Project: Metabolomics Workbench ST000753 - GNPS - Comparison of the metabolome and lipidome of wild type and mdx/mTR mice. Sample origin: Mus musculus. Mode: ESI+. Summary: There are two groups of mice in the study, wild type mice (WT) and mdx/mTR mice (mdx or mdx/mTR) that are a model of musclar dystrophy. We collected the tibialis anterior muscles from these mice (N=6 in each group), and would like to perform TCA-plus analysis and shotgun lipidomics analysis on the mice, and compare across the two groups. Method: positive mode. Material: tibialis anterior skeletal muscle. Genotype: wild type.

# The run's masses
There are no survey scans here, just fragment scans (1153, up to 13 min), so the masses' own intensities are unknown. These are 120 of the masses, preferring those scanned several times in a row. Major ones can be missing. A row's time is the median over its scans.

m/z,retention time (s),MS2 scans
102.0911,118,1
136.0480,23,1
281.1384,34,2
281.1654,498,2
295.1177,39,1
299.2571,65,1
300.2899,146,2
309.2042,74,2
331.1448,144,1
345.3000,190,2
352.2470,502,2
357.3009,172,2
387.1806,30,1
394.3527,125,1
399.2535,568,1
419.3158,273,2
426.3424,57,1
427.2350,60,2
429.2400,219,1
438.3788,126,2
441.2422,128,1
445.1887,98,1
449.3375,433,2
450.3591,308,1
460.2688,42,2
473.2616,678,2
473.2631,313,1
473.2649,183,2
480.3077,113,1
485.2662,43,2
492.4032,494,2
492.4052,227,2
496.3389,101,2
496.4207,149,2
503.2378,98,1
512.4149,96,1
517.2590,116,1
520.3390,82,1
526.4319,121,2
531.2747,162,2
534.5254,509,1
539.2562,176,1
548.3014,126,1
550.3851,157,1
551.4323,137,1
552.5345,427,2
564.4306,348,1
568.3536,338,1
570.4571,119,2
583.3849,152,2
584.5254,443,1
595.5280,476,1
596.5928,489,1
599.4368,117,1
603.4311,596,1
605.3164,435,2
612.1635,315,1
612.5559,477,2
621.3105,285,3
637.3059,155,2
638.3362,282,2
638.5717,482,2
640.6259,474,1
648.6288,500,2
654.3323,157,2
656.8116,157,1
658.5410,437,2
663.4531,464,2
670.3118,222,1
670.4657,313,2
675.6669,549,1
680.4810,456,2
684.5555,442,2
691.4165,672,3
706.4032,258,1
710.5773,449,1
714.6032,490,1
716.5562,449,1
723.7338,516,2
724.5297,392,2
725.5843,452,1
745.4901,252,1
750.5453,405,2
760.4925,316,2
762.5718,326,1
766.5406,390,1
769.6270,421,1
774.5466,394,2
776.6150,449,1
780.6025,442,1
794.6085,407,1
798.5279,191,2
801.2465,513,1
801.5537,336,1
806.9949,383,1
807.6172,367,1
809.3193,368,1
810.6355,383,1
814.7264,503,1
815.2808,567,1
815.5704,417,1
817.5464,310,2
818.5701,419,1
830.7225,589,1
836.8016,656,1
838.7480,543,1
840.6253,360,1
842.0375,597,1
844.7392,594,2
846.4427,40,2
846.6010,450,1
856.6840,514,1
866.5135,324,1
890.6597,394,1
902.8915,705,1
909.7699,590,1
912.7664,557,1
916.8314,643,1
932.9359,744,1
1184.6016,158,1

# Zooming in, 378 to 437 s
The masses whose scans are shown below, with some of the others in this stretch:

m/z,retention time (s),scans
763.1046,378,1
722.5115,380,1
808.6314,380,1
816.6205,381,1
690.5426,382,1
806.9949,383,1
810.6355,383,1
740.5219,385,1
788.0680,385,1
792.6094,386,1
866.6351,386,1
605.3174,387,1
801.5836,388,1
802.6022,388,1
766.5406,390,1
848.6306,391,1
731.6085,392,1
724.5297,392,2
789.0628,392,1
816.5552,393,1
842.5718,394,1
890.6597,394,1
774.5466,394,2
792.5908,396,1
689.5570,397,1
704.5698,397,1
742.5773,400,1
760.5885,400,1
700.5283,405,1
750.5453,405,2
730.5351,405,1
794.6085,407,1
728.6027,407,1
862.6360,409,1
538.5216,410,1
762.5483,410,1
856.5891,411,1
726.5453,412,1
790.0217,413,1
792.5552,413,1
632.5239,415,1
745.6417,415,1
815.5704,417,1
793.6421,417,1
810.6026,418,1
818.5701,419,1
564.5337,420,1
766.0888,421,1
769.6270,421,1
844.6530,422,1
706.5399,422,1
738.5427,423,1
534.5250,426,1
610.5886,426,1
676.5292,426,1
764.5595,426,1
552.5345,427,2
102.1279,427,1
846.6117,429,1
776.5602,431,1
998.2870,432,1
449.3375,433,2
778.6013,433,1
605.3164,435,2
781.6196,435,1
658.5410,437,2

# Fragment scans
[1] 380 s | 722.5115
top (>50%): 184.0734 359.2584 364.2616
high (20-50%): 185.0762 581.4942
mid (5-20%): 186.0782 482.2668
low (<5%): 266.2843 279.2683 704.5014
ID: The ion is C41H73NO7P+. Class: Glycerophospholipids.
Peak assignments:
- 184.0734 C5H15NO4P+
- 266.2843 C18H36N+
- 279.2683 C19H35O+
- 359.2584 C23H35O3+
- 482.2668 C25H41NO6P+
- 581.4942 C39H65O3+
- 704.5014 C41H71NO6P+

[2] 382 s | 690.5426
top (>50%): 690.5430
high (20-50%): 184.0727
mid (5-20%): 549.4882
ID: [M+H]+ of PC O-30:1, C38H76NO7P (rule-based lipid annotation).
Peak assignments:
- 184.0727 C5H15NO4P+
- 549.4882 C35H65O4+
- 690.5430 C38H77NO7P+ precursor

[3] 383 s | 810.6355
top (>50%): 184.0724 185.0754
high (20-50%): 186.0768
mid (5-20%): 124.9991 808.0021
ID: Precursor ion composition C47H89NO7P+; no structure assigned.
Peak assignments:
- 124.9991 C2H6O4P+
- 184.0724 C5H15NO4P+

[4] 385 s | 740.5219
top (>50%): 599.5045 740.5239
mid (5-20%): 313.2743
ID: The ion is C41H75NO8P+. Class: Glycerophospholipids.
Peak assignments:
- 313.2743 C19H37O3+
- 599.5045 C39H67O4+
- 740.5239 C41H75NO8P+ precursor

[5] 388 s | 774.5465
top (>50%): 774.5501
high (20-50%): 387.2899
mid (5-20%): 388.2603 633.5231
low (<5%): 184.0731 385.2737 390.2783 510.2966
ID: The ion is best explained as C45H77NO7P+.
Peak assignments:
- 184.0731 C5H15NO4P+
- 385.2737 C25H37O3+
- 387.2899 C25H39O3+
- 388.2603 C20H39NO4P+
- 510.2966 C27H45NO6P+
- 633.5231 C43H69O3+
- 774.5501 C45H77NO7P+ precursor

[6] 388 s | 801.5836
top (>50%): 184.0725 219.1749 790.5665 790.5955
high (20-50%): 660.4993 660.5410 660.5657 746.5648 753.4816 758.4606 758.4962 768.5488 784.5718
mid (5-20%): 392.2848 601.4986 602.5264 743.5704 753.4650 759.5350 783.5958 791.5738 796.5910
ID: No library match. Formula: undetermined. Mass differences fit C3H6 to 759.5350, C2H8NO4P to 660.5657.

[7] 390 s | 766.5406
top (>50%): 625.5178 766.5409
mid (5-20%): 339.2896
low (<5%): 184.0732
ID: [M+H]+ of PE 38:5, C43H76NO8P (rule-based lipid annotation).
Peak assignments:
- 339.2896 C21H39O3+
- 625.5178 C41H69O4+
- 766.5409 C43H77NO8P+ precursor

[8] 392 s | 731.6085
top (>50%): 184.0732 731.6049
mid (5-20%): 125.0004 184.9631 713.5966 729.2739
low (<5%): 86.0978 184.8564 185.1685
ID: Level 3: SM 36:1;O2 | C41H83N2O6P | [M+H]+.
Peak assignments:
- 125.0004 C2H6O4P+
- 184.0732 C5H15NO4P+
- 713.5966 C41H82N2O5P+
- 731.6049 C41H84N2O6P+ precursor

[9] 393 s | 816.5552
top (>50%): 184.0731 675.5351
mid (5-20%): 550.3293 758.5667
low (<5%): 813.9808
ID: The ion is C47H79NO8P+. Class: Glycerophospholipids.
Peak assignments:
- 184.0731 C5H15NO4P+
- 550.3293 C30H49NO6P+
- 675.5351 C45H71O4+

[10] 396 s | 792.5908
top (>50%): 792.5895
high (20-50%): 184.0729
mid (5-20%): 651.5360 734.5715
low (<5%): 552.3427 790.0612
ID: [M+H]+ of PC O-38:6, C46H82NO7P (rule-based lipid annotation).
Peak assignments:
- 184.0729 C5H15NO4P+
- 552.3427 C30H51NO6P+
- 792.5895 C46H83NO7P+ precursor

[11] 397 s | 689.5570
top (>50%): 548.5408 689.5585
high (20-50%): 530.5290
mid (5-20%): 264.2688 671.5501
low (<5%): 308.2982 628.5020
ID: Likely formula C38H77N2O6P ([M+H]+, ion C38H78N2O6P+). Class: Organic phosphoric acids and derivatives.
Peak assignments:
- 264.2688 C18H34N+
- 530.5290 C36H68NO+
- 548.5408 C36H70NO2+
- 628.5020 C36H71NO5P+
- 671.5501 C38H76N2O5P+
- 689.5585 C38H78N2O6P+ precursor

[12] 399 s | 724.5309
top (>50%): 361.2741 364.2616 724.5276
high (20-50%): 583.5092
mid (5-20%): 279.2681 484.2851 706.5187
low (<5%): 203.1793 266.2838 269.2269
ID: Tentatively the lipid PE O-36:5 (C41H74NO7P, [M+H]+).
Peak assignments:
- 203.1793 C15H23+
- 266.2838 C18H36N+
- 269.2269 C20H29+
- 279.2681 C19H35O+
- 361.2741 C23H37O3+
- 583.5092 C39H67O3+
- 706.5187 C41H73NO6P+
- 724.5276 C41H75NO7P+ precursor

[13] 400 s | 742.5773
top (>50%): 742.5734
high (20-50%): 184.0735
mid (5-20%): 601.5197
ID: ether phosphatidylcholine; PC O-34:3; C42H80NO7P; [M+H]+. Only the total of carbons and double bonds is known.
Peak assignments:
- 184.0735 C5H15NO4P+
- 601.5197 C39H69O4+
- 742.5734 C42H81NO7P+ precursor

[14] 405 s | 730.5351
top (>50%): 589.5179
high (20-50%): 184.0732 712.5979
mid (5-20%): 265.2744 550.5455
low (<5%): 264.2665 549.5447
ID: The ion is C40H77NO8P+. Class: Glycerophospholipids.
Peak assignments:
- 184.0732 C5H15NO4P+
- 589.5179 C38H69O4+

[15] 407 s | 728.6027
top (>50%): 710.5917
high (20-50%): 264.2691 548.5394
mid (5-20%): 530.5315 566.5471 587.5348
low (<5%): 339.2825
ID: The fragments point to hexosylceramide: HexCer 18:1;O2/18:0, C42H81NO8, [M+H]+.
Peak assignments:
- 264.2691 C18H34N+
- 530.5315 C36H68NO+
- 548.5394 C36H70NO2+
- 566.5471 C36H72NO3+
- 710.5917 C42H80NO7+

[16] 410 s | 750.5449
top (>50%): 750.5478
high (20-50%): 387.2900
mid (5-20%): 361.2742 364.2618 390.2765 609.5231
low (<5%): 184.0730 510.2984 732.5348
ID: The ion is C43H77NO7P+. Class: Glycerophospholipids.
Peak assignments:
- 184.0730 C5H15NO4P+
- 361.2742 C23H37O3+
- 387.2900 C25H39O3+
- 510.2984 C27H45NO6P+
- 609.5231 C41H69O3+
- 732.5348 C43H75NO6P+
- 750.5478 C43H77NO7P+ precursor

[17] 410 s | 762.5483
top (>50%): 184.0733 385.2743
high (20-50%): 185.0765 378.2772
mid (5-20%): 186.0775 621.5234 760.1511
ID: Tentative composition C44H77NO7P+. Class: Glycerophospholipids.
Peak assignments:
- 184.0733 C5H15NO4P+
- 385.2743 C25H37O3+
- 621.5234 C42H69O3+

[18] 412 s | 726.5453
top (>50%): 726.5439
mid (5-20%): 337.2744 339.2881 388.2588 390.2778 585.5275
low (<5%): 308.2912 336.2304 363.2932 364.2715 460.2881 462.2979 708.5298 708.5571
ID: Likely formula C41H76NO7P ([M+H]+, ion C41H77NO7P+). Class: Glycerophospholipids.
Peak assignments:
- 337.2744 C21H37O3+
- 339.2881 C21H39O3+
- 363.2932 C26H37N+•
- 388.2588 C20H39NO4P+
- 462.2979 C23H45NO6P+
- 585.5275 C39H69O3+
- 708.5298 C41H75NO6P+
- 726.5439 C41H77NO7P+ precursor

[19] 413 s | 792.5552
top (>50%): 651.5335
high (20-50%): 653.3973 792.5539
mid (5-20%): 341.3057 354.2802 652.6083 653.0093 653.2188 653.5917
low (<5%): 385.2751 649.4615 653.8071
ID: [M+H]+ of PE 40:6, C45H78NO8P (rule-based lipid annotation).
Peak assignments:
- 341.3057 C21H41O3+
- 354.2802 C24H36NO+
- 385.2751 C25H37O3+
- 649.4615 C38H66O6P+
- 651.5335 C43H71O4+
- 792.5539 C45H79NO8P+ precursor

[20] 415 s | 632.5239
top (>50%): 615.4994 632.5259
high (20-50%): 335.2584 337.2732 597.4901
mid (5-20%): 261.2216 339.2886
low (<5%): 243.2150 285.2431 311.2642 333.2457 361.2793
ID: Level 3: DG 18:2_18:3 | C39H66O5 | [M+NH4]+.
Peak assignments:
- 261.2216 C18H29O+
- 285.2431 C17H33O3+
- 335.2584 C21H35O3+
- 337.2732 C21H37O3+
- 339.2886 C21H39O3+
- 597.4901 C39H65O4+
- 615.4994 C39H67O5+
- 632.5259 C39H70NO5+ precursor

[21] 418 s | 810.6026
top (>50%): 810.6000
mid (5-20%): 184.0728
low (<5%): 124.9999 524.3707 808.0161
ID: Lipid: PC 38:4 (C46H84NO8P, [M+H]+).
Peak assignments:
- 124.9999 C2H6O4P+
- 184.0728 C5H15NO4P+
- 524.3707 C26H55NO7P+
- 810.6000 C46H85NO8P+ precursor

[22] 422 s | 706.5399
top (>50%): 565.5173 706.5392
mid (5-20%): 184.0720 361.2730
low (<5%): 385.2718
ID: The ion is C38H77NO8P+. Class: Glycerophospholipids.
Peak assignments:
- 361.2730 C23H37O3+
- 565.5173 C36H69O4+
- 706.5392 C38H77NO8P+ precursor

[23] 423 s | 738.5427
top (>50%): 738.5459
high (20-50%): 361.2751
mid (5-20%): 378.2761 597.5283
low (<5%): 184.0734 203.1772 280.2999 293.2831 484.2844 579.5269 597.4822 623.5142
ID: The ion is C42H77NO7P+. Class: Glycerophospholipids.
Peak assignments:
- 184.0734 C5H15NO4P+
- 280.2999 C19H38N+
- 293.2831 C20H37O+
- 361.2751 C23H37O3+
- 378.2761 C19H41NO4P+
- 484.2844 C25H43NO6P+
- 623.5142 C38H72O4P+
- 738.5459 C42H77NO7P+ precursor

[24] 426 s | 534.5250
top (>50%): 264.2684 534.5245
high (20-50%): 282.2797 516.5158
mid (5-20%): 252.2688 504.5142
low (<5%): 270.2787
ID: The ion is C35H68NO2+. Class: Sphingolipids.
Peak assignments:
- 252.2688 C17H34N+
- 264.2684 C18H34N+
- 270.2787 C17H36NO+
- 282.2797 C18H36NO+
- 504.5142 C34H66NO+
- 516.5158 C35H66NO+
- 534.5245 C35H68NO2+ precursor

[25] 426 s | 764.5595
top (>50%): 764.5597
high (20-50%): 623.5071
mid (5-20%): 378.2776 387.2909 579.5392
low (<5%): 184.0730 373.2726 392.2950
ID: The ion is C44H79NO7P+. Class: Glycerophospholipids.
Peak assignments:
- 184.0730 C5H15NO4P+
- 373.2726 C24H37O3+
- 387.2909 C25H39O3+
- 392.2950 C27H38NO+
- 579.5392 C40H69NO+•
- 623.5071 C41H67O4+
- 764.5597 C44H79NO7P+ precursor

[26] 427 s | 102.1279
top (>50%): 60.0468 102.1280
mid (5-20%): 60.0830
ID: Tentative composition C6H16N+.

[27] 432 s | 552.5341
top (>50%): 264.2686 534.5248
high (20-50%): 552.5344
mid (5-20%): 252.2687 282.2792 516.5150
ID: The fragments point to ceramide: Cer 18:1;O2/17:0, C35H69NO3, [M+H]+. Double-bond positions are not determined.
Peak assignments:
- 252.2687 C17H34N+
- 264.2686 C18H34N+
- 282.2792 C18H36NO+
- 516.5150 C35H66NO+
- 534.5248 C35H68NO2+
- 552.5344 C35H70NO3+ precursor

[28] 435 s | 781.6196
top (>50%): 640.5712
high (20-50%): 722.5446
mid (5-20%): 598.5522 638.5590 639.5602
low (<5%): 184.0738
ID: The ion is C43H87N2NaO6P+.

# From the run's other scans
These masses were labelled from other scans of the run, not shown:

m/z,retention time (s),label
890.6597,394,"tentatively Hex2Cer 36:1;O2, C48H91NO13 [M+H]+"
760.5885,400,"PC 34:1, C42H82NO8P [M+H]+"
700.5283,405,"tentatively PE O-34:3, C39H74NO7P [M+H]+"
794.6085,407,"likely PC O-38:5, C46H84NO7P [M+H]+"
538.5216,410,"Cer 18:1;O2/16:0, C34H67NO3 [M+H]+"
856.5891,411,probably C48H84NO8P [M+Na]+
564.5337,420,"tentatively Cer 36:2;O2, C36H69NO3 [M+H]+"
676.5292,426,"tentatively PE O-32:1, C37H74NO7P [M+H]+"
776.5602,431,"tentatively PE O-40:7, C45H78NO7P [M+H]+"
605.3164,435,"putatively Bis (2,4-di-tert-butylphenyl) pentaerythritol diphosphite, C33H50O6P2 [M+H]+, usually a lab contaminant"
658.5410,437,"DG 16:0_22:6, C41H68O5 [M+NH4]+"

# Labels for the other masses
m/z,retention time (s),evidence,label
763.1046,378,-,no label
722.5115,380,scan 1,C41H73NO7P+
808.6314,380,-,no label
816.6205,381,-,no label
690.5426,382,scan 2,"PC O-30:1, C38H76NO7P [M+H]+"
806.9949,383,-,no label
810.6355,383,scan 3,C47H89NO7P+
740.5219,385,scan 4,C41H75NO8P+
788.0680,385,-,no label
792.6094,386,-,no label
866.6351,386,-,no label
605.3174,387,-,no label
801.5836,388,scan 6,no label
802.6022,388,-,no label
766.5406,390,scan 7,"PE 38:5, C43H76NO8P [M+H]+"
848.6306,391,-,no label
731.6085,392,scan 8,"SM 36:1;O2, C41H83N2O6P [M+H]+"
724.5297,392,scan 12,"tentatively PE O-36:5, C41H74NO7P [M+H]+"
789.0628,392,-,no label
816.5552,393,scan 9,C47H79NO8P+
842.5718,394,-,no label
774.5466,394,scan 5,C45H77NO7P+
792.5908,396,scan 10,"PC O-38:6, C46H82NO7P [M+H]+"
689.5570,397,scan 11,probably C38H77N2O6P [M+H]+
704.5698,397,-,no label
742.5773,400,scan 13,"PC O-34:3, C42H80NO7P [M+H]+"
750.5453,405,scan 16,C43H77NO7P+
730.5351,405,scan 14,C40H77NO8P+
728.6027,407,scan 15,"HexCer 18:1;O2/18:0, C42H81NO8 [M+H]+"
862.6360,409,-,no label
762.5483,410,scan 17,tentatively C44H77NO7P+
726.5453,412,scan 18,probably C41H76NO7P [M+H]+
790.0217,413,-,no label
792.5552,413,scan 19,"PE 40:6, C45H78NO8P [M+H]+"
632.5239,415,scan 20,"DG 18:2_18:3, C39H66O5 [M+NH4]+"
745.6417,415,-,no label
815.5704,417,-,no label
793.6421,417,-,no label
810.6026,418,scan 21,"PC 38:4, C46H84NO8P [M+H]+"
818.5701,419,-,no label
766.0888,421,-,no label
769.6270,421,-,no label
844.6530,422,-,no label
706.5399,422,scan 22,C38H77NO8P+
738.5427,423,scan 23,C42H77NO7P+
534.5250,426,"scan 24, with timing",probably [M+H-H2O]+ of the molecule that gives 552.5345 (Cer 18:1;O2/17:0)
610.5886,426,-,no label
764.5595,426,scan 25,C44H79NO7P+
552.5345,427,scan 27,"Cer 18:1;O2/17:0, C35H69NO3 [M+H]+"
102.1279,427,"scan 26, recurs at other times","tentatively C6H16N+ (perhaps background, or a peak's tail)"
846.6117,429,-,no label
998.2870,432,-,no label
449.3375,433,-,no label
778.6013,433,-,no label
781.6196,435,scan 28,probably C43H87N2NaO6P+

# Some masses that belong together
- At 427 s, 2 masses probably come from one molecule, Cer 18:1;O2/17:0 (C35H69NO3): 552.5345 [M+H]+ and 534.5250 [M+H-H2O]+.